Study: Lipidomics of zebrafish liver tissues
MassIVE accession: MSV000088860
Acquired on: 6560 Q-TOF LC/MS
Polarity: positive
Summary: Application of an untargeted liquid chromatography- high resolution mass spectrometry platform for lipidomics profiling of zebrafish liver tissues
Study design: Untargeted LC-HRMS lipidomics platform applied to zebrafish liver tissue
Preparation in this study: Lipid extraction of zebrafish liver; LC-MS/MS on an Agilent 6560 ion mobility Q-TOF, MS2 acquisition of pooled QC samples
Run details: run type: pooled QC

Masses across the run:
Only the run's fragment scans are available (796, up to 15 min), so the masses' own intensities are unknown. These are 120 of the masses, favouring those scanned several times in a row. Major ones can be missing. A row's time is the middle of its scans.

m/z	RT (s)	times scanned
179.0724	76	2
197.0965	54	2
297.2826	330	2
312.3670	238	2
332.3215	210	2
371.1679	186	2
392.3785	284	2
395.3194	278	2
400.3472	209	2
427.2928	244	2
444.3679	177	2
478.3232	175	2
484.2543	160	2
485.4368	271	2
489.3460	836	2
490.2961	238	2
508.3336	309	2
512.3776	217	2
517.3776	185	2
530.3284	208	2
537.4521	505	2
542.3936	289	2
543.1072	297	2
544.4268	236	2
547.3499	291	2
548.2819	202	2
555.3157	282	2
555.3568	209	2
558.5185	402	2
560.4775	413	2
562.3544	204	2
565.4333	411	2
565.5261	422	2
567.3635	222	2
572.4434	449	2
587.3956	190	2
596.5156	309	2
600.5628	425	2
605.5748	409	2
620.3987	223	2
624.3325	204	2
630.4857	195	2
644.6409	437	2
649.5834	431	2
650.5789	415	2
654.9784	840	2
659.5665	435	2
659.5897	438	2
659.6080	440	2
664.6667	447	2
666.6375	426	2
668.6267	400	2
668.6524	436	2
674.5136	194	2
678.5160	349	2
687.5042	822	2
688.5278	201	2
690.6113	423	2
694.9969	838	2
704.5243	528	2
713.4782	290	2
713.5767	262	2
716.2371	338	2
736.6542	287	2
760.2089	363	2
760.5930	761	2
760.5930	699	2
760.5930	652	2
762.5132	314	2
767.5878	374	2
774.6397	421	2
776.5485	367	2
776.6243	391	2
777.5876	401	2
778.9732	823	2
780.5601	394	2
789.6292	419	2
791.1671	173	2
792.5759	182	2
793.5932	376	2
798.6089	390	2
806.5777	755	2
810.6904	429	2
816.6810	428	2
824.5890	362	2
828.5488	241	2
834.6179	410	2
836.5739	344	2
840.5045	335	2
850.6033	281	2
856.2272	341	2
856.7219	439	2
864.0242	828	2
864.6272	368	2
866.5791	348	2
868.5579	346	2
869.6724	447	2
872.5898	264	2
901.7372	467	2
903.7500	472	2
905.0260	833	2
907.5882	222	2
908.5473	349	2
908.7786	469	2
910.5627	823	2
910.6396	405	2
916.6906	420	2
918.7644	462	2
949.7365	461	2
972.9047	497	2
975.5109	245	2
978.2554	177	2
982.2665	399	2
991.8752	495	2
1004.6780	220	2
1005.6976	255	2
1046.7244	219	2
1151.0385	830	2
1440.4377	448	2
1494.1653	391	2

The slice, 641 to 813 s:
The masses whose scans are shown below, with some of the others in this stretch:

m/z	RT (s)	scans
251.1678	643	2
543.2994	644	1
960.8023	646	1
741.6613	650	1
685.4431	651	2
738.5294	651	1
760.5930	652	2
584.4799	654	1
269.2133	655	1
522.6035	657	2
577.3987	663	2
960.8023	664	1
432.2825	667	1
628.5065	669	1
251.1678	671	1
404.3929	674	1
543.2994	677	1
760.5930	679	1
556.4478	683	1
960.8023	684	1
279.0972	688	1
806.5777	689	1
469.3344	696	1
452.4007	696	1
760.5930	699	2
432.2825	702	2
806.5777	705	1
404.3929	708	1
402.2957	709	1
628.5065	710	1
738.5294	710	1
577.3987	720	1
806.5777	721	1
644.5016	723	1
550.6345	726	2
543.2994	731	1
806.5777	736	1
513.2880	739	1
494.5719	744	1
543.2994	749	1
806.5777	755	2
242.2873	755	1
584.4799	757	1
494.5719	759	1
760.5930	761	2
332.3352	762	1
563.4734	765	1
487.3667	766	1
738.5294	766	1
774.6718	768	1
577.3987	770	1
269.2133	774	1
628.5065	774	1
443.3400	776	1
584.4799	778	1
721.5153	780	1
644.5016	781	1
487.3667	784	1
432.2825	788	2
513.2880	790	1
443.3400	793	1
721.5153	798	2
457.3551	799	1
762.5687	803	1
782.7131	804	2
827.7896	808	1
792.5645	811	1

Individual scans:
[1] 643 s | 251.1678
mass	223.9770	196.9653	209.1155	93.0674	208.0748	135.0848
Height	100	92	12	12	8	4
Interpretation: Ion formula probably C15H23O3+. Possibly formed in the source. Some main peaks are unassigned, so the spectrum may be mixed.

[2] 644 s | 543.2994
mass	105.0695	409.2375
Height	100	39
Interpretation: Ion formula probably C29H44NaO8+. This ion alone may not settle the call. Confidence 0.70.
Peaks:
  105.0695 = C8H9+
  409.2375 = C26H33O4+

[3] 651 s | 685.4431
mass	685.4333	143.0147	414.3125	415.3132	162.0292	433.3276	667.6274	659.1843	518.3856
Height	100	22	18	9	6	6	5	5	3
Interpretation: Ion formula probably C42H63NaO4P+. This ion alone may not settle the call.

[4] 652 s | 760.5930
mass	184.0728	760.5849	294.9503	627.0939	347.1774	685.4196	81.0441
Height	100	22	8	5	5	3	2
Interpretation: Level 3: PC 34:1 | C42H82NO8P | [M+H]+.
Peaks:
  184.0728 = C5H15NO4P+
  760.5849 = precursor

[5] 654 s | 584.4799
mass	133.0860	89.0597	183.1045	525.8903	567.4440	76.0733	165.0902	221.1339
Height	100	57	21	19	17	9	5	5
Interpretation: Ion formula probably C30H66NO9+. A better scan would help confirm this. Confidence 0.79.
Peaks:
  89.0597 = C4H9O2+
  133.0860 = C6H13O3+
  165.0902 = C10H13O2+
  183.1045 = C13H13N+•
  567.4440 = C30H63O9+

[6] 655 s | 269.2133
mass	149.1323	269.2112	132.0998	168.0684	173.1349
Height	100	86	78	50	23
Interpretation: Ion formula probably C16H29O3+.

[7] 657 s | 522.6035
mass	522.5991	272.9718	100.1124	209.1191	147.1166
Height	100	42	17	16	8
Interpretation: Ion formula probably C36H76N+.

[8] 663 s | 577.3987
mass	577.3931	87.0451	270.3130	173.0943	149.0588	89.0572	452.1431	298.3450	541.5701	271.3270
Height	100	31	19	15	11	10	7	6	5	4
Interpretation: Ion formula probably C28H58NaO10+. This ion alone may not settle the call.

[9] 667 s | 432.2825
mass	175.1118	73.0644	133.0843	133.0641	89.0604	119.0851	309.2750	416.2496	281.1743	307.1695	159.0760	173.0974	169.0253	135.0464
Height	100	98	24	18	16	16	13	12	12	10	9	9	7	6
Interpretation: Small ions: 159.0760 C6H11N2O3+, 119.0851 C9H11+, 89.0604 C4H9O2+. Possible markers: 89.0604 (polyethylene glycol unit).

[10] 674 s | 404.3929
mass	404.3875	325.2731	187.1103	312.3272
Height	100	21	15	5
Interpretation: Ion formula probably C27H50NO+.

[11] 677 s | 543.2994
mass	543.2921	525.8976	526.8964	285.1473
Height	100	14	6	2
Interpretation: Ion formula probably C29H44NaO8+. A better scan would help confirm this.

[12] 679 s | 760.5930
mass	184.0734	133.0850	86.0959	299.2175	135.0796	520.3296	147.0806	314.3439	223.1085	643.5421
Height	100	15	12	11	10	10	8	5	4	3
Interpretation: Fragments are those of a phosphatidylcholine. Mass fits PC 34:1, C42H82NO8P, as [M+H]+.
Peaks:
  86.0959 = C5H12N+
  135.0796 = C9H11O+
  147.0806 = C10H11O+
  184.0734 = C5H15NO4P+
  223.1085 = C9H20O4P+

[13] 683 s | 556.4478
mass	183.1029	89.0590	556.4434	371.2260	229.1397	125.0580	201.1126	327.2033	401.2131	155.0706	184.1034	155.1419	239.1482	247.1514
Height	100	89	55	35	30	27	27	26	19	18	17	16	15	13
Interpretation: Ion formula probably C28H62NO9+. Confidence 0.65.
Peaks:
  89.0590 = C4H9O2+
  155.0706 = C8H11O3+
  155.1419 = C10H19O+
  183.1029 = C13H13N+•
  201.1126 = C10H17O4+
  239.1482 = C10H23O6+
  371.2260 = C16H35O9+
  556.4434 = precursor

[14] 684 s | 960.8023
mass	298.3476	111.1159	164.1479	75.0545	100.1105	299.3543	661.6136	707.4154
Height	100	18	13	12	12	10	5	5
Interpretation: Small ions: 111.1159 C8H15+, 75.0545 C2H7N2O+.

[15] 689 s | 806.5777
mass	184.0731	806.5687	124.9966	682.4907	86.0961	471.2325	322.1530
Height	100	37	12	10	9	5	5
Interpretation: Fragments are those of a phosphatidylcholine. Mass fits PC 38:6, C46H80NO8P, as [M+H]+. Sum composition; the individual chains are not resolved.
Peaks:
  86.0961 = C5H12N+
  184.0731 = C5H15NO4P+
  682.4907 = C39H71O7P+•
  806.5687 = precursor

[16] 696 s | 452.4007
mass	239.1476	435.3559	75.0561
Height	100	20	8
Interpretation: Ion formula probably C24H54NO6+. A better scan would help confirm this. Confidence 0.56.
Chance of each structure for C24H50O6 [M+NH4]+:
  0.23 CCCCCCCCCCCCCCOCCOCCOCCOCCOCCO
  0.03 CCCCCCCCCCCCC(C)OCCOCCOCCOCCOCCO (in silico)
  0.74 other
Peaks:
  239.1476 = C10H23O6+

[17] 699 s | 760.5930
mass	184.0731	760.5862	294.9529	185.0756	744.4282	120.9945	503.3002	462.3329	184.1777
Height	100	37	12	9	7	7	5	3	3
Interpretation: Fragments are those of a phosphatidylcholine. Mass fits PC 34:1, C42H82NO8P, as [M+H]+. Only the total of carbons and double bonds is known.
Peaks:
  184.0731 = C5H15NO4P+
  760.5862 = precursor

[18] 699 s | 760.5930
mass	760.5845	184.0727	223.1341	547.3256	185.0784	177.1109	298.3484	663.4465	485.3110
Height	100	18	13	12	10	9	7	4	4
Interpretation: PC 34:1, C42H82NO8P, [M+H]+; phosphatidylcholine by its class-specific fragments. Sum composition; the individual chains are not resolved.
Peaks:
  184.0727 = C5H15NO4P+
  223.1341 = C13H19O3+
  298.3484 = C20H44N+
  760.5845 = precursor

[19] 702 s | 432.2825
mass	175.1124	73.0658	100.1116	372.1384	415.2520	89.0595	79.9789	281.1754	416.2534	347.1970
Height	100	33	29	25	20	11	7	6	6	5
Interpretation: Neutral losses: NH3 to 415.2520. Small ions: 100.1116 C6H14N+, 89.0595 C4H9O2+, 73.0658 C4H9O+. Ranked ion formulas (unconfirmed): C22H42NO5S+, score 0.14.

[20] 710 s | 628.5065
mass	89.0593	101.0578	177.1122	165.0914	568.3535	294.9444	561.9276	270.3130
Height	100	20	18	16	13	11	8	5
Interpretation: C32H70NO10+; most likely C32H66O10 as [M+NH4]+. No structure assigned. Confidence 0.74.
Chance of each structure for C32H66O10 [M+NH4]+:
  0.44 CCCCCCCCCCCCCCOCCOCCOCCOCCOCCOCCOCCOCCOCCO
  0.03 CCCCCCCCOCCOCCOCCOCCOCCOCCOCCOCCOCCOCCCCCC
  0.53 other
Peaks:
  89.0593 = C4H9O2+
  165.0914 = C10H13O2+
  177.1122 = C8H17O4+

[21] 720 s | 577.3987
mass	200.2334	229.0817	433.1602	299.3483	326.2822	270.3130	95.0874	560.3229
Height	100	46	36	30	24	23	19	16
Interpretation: Ion formula probably C28H58NaO10+. This ion alone may not settle the call.

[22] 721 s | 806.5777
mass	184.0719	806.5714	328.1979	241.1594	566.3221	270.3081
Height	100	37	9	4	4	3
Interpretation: Fragments are those of a phosphatidylcholine. Mass fits PC 38:6, C46H80NO8P, as [M+H]+. Sum composition; the individual chains are not resolved.
Peaks:
  184.0719 = C5H15NO4P+
  241.1594 = C17H21O+
  806.5714 = precursor

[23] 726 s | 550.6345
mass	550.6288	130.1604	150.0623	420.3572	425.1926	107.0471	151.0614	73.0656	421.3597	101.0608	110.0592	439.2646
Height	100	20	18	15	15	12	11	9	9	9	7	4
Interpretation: Ion formula probably C38H80N+.

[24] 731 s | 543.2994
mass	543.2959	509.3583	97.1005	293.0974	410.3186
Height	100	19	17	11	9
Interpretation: Ion formula probably C29H44NaO8+. This ion alone may not settle the call.

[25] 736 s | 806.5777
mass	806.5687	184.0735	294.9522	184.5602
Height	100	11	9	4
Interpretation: Composition C46H81NO8P+; not identified further. A better scan would help confirm this.

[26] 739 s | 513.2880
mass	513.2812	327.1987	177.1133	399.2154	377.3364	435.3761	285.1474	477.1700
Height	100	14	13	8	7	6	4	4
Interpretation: Ion formula probably C28H42NaO7+. This ion alone may not settle the call.

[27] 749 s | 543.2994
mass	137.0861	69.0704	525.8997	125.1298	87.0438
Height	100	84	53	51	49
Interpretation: Ion formula probably C29H44NaO8+. This ion alone may not settle the call.

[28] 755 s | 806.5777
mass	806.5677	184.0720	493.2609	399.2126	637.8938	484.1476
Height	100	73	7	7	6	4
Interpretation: Level 3: PC 38:6 | C46H80NO8P | [M+H]+. Sum composition; the individual chains are not resolved.
Peaks:
  184.0720 = C5H15NO4P+
  806.5677 = precursor

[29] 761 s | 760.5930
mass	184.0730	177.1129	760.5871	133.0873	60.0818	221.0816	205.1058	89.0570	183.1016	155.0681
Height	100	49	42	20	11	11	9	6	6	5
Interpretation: PC 34:1, C42H82NO8P, [M+H]+; phosphatidylcholine by its class-specific fragments.
Peaks:
  183.1016 = C10H15O3+
  184.0730 = C5H15NO4P+
  205.1058 = C9H17O5+
  221.0816 = C12H13O4+
  760.5871 = precursor

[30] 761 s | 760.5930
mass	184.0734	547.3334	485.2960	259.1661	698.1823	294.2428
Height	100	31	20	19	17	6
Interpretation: Level 3: PC 34:1 | C42H82NO8P | [M+H]+.
Peaks:
  184.0734 = C5H15NO4P+
  294.2428 = C18H32NO2+

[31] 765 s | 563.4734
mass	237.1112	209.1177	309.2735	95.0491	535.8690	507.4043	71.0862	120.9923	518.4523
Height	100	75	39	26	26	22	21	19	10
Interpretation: Neutral losses: C4H8 to 507.4043. Small ions: 71.0862 C5H11+.

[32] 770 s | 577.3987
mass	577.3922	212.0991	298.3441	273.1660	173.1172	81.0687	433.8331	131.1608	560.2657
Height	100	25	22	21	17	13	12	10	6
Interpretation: Ion formula probably C28H58NaO10+. This ion alone may not settle the call.

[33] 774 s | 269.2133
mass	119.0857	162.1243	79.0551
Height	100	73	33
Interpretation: C16H29O3+; most likely C16H28O3 as [M+H]+. No structure assigned. Confidence 0.78.
Chance of each structure for C16H28O3 [M+H]+:
  0.15 hexadecane-2,5,8-trione, CCCCCCCCC(=O)CCC(=O)CCC(C)=O
  0.05 COCOCC1(C)C(CO)C=CC2CC(C)CCC21
  0.04 Tremulene-6,10,12-triol, CCC1=C2C(O)C(C)(C)CC2C(C)(O)CCC1CO
  0.76 other
Peaks:
  79.0551 = C6H7+
  119.0857 = C9H11+

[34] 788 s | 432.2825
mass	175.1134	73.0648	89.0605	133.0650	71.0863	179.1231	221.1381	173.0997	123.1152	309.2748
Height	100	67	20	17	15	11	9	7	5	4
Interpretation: Small ions: 89.0605 C4H9O2+, 71.0863 C5H11+. Possible markers: 89.0605 (polyethylene glycol unit).

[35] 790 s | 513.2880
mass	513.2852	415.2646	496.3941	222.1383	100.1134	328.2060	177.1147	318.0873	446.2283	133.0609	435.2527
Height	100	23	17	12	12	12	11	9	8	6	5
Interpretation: Ion formula probably C28H42NaO7+. This ion alone may not settle the call.

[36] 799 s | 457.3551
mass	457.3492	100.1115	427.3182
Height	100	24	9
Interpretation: Ion formula probably C24H50NaO6+. This ion alone may not settle the call.

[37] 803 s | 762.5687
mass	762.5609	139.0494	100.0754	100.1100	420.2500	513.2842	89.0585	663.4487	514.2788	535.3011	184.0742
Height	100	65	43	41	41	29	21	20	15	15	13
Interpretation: Small ions: 139.0494 C6H7N2O2+, 89.0585 C4H9O2+. Possible markers: 89.0585 (polyethylene glycol unit).

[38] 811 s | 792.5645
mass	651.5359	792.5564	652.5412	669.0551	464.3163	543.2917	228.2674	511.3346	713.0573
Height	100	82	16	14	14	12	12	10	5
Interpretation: [M+H]+ of PE 40:6, C45H78NO8P (rule-based lipid annotation).
Peaks:
  228.2674 = C15H34N+
  543.2917 = C27H46NO8P+•
  651.5359 = C43H71O4+
  792.5564 = precursor

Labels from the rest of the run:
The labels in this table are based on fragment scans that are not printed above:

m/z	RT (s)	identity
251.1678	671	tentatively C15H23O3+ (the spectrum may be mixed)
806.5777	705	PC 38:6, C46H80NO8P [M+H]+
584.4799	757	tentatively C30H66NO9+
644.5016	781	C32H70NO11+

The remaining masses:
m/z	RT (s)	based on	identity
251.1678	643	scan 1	tentatively C15H23O3+ (the spectrum may be mixed)
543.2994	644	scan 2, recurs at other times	tentatively C29H44NaO8+ (perhaps background, or a peak's tail)
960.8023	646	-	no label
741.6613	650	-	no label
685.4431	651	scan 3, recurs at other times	tentatively C42H63NaO4P+ (perhaps background, or a peak's tail)
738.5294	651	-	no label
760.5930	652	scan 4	PC 34:1, C42H82NO8P [M+H]+
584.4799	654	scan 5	tentatively C30H66NO9+
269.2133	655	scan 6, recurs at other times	tentatively C16H29O3+ (perhaps background, or a peak's tail)
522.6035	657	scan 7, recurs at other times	tentatively C36H76N+ (perhaps background, or a peak's tail)
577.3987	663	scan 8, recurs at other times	tentatively C28H58NaO10+ (perhaps background, or a peak's tail)
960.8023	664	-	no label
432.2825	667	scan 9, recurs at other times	no label (perhaps background, or a peak's tail)
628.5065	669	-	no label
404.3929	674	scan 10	tentatively C27H50NO+
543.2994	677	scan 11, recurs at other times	tentatively C29H44NaO8+ (perhaps background, or a peak's tail)
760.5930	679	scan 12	PC 34:1, C42H82NO8P [M+H]+
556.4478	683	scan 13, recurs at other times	tentatively C28H62NO9+ (perhaps background, or a peak's tail)
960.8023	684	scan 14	no label
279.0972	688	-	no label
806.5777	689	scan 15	PC 38:6, C46H80NO8P [M+H]+
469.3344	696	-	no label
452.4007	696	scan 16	tentatively C24H54NO6+
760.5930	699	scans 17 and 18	PC 34:1, C42H82NO8P [M+H]+
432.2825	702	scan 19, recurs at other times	no label (perhaps background, or a peak's tail)
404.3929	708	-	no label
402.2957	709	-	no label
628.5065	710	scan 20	probably C32H66O10 [M+NH4]+
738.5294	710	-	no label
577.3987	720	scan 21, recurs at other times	tentatively C28H58NaO10+ (perhaps background, or a peak's tail)
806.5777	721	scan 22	PC 38:6, C46H80NO8P [M+H]+
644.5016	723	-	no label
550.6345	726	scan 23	tentatively C38H80N+
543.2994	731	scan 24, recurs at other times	tentatively C29H44NaO8+ (perhaps background, or a peak's tail)
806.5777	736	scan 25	probably C46H81NO8P+
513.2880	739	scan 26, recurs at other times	tentatively C28H42NaO7+ (perhaps background, or a peak's tail)
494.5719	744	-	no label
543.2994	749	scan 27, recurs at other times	tentatively C29H44NaO8+ (perhaps background, or a peak's tail)
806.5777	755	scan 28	PC 38:6, C46H80NO8P [M+H]+
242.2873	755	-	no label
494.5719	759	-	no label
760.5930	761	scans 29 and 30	PC 34:1, C42H82NO8P [M+H]+
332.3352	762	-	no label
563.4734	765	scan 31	no label
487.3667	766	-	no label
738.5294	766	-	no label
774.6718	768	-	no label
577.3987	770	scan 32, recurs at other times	tentatively C28H58NaO10+ (perhaps background, or a peak's tail)
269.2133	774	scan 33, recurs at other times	probably C16H28O3 [M+H]+ (perhaps background, or a peak's tail)
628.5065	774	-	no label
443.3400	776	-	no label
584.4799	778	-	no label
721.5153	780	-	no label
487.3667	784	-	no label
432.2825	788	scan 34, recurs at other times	no label (perhaps background, or a peak's tail)
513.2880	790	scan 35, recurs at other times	tentatively C28H42NaO7+ (perhaps background, or a peak's tail)
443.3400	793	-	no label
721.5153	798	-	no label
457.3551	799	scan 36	tentatively C24H50NaO6+
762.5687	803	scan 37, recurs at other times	no label (perhaps background, or a peak's tail)
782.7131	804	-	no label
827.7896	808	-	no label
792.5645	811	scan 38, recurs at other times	PE 40:6, C45H78NO8P [M+H]+ (perhaps background, or a peak's tail)